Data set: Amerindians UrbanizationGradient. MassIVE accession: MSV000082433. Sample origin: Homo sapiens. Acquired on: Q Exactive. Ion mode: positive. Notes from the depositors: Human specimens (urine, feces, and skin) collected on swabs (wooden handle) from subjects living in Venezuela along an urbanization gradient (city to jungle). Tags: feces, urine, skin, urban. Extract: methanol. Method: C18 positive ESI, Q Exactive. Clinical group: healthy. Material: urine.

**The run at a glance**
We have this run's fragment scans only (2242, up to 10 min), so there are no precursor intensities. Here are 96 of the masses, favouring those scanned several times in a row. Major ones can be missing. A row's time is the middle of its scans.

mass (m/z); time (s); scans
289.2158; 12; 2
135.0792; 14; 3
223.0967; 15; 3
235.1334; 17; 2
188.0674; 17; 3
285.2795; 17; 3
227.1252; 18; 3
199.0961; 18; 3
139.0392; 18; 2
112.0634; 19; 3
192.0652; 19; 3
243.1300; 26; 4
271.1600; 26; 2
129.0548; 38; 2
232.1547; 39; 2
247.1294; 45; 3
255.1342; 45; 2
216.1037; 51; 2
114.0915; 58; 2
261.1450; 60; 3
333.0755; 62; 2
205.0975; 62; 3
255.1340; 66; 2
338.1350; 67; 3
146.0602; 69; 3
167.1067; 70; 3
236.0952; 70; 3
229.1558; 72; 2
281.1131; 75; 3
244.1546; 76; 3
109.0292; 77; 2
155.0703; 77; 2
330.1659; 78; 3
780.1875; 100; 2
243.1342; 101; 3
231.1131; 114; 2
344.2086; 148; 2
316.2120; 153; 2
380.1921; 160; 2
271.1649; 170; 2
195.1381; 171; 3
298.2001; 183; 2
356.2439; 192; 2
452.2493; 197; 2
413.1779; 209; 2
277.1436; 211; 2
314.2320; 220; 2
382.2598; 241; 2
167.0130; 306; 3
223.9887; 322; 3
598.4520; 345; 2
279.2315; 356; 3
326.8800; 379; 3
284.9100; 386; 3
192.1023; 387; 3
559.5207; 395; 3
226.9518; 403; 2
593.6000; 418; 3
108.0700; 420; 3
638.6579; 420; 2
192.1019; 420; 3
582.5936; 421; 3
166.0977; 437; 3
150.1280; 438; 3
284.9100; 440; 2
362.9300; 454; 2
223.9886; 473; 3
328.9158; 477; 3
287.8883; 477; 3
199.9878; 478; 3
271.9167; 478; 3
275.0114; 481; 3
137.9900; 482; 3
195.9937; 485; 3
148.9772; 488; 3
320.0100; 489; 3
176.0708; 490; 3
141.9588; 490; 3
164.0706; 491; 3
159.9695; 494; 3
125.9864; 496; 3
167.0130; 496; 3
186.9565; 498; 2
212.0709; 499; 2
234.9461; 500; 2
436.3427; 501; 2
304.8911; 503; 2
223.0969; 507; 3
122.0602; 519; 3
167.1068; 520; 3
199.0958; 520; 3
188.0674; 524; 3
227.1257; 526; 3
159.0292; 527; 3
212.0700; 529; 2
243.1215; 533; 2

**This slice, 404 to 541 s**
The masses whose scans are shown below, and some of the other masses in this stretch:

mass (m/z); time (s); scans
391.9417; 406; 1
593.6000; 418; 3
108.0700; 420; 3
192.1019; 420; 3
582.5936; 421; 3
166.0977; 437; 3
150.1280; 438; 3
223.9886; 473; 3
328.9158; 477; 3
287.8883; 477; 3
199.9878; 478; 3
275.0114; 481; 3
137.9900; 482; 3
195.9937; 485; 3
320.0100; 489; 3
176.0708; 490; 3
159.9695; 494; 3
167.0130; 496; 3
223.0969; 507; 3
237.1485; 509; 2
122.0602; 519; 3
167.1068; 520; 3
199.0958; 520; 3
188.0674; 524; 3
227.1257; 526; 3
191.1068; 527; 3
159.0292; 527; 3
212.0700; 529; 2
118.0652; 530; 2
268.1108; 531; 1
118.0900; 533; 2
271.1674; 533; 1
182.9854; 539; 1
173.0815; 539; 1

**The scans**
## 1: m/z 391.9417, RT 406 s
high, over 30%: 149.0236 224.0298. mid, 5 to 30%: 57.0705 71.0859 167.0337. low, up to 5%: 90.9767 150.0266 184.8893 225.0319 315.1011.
Small ions: 71.0859 C5H11+, 57.0705 C4H9+.

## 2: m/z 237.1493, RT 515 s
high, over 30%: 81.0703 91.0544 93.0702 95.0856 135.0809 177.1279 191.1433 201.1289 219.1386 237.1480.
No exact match. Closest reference: parthenolide, C=C1C(=O)OC2C1CCC(C)=CCCC1(C)OC21 ([M+H]+ 249.1485), shifted by -12.0000 (-C). So [M+H]+ of C14H20O3. The formula is firmer than the structure.
Annotated peaks: 81.0703 = C6H9+ | 91.0544 = C7H7+ | 93.0702 = C7H9+ | 95.0856 = C7H11+ | 135.0809 = C9H11O+ | 177.1279 = C12H17O+ loss of C2H4O2 | 191.1433 = C13H19O+ loss of CH2O2 | 201.1289 = C14H17O+ loss of 2 H2O | 219.1386 = C14H19O2+ loss of H2O | 237.1480 = C14H21O3+ precursor

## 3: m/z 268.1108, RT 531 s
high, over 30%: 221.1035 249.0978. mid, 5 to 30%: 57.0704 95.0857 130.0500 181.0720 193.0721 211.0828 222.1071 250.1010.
Small ions: 95.0857 C7H11+, 57.0704 C4H9+.

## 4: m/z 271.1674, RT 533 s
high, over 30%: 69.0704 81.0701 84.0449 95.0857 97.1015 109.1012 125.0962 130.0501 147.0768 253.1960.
Best ion formula, uncertain: C18H23O2+. This scan alone may not settle the call.
Annotated peaks: 69.0704 = C5H9+ | 81.0701 = C6H9+ | 95.0857 = C7H11+ | 97.1015 = C7H13+ | 109.1012 = C8H13+ | 125.0962 = C8H13O+

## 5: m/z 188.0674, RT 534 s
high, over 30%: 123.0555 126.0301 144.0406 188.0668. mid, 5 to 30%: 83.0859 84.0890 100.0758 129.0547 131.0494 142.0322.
The ion is C6H10N3O4+.

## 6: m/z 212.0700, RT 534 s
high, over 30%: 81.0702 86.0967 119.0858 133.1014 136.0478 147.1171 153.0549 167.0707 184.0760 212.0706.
Neutral losses: CO to 184.0760. Small ions: 133.1014 C10H13+, 119.0858 C9H11+, 86.0967 C5H12N+, 81.0702 C6H9+.

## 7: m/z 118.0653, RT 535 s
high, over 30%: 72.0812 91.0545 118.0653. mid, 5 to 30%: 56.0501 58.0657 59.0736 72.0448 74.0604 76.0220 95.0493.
The ion is C8H8N+.

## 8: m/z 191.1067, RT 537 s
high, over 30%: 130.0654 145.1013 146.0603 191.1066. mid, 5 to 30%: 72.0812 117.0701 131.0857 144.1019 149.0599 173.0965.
The ion is C12H15O2+.

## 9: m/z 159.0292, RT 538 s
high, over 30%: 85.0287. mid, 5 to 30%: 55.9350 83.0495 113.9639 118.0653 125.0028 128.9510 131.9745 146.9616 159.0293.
Best ion formula, uncertain: C6H7O5+. The call may need more than this one scan.
Annotated peaks: 85.0287 = C4H5O2+ loss of C2H2O3 | 159.0293 = C6H7O5+ precursor

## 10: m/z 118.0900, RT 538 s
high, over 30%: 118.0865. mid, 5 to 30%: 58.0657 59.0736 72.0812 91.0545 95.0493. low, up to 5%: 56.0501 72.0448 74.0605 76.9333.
No annotation.

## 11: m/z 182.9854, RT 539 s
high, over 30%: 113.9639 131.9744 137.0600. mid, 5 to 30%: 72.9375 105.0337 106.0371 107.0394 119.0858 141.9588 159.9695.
Probably not a sample metabolite as such: iron adduct ion, FeC5H7N2O2+. This scan alone may not settle the call.

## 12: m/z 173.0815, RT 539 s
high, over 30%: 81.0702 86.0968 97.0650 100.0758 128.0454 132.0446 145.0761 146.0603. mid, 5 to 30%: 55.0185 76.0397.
Small ions: 145.0761 C9H9N2+, 81.0702 C6H9+, 55.0185 C3H3O+.

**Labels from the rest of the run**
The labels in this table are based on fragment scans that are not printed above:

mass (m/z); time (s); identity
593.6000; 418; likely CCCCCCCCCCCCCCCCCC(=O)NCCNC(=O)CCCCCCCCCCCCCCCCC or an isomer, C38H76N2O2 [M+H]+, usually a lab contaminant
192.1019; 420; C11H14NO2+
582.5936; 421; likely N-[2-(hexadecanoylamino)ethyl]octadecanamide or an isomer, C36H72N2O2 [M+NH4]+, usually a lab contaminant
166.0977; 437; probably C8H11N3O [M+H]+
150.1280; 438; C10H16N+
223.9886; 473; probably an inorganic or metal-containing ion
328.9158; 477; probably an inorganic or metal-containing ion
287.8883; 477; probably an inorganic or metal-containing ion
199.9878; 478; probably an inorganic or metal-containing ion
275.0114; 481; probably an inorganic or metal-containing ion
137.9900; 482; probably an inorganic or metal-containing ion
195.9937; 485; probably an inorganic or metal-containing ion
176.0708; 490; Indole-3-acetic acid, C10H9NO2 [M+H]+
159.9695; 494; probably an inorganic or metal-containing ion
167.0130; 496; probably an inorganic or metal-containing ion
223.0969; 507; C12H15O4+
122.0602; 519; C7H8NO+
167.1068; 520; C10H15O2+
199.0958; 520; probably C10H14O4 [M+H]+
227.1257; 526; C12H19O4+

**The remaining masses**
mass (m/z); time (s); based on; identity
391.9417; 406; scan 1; unknown
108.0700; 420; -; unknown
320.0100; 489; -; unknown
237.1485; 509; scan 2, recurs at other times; probably C14H20O3 [M+H]+ (perhaps background, or a peak's tail)
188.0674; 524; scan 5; probably C6H10N3O4+
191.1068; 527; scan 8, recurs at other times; probably C12H15O2+ (perhaps background, or a peak's tail)
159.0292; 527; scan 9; tentatively C6H7O5+
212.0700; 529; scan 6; unknown
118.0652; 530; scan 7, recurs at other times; probably C8H8N+ (perhaps background, or a peak's tail)
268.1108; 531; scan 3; unknown
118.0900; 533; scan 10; unknown
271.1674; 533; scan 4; tentatively C18H23O2+
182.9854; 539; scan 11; probably an iron adduct ion
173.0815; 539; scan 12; unknown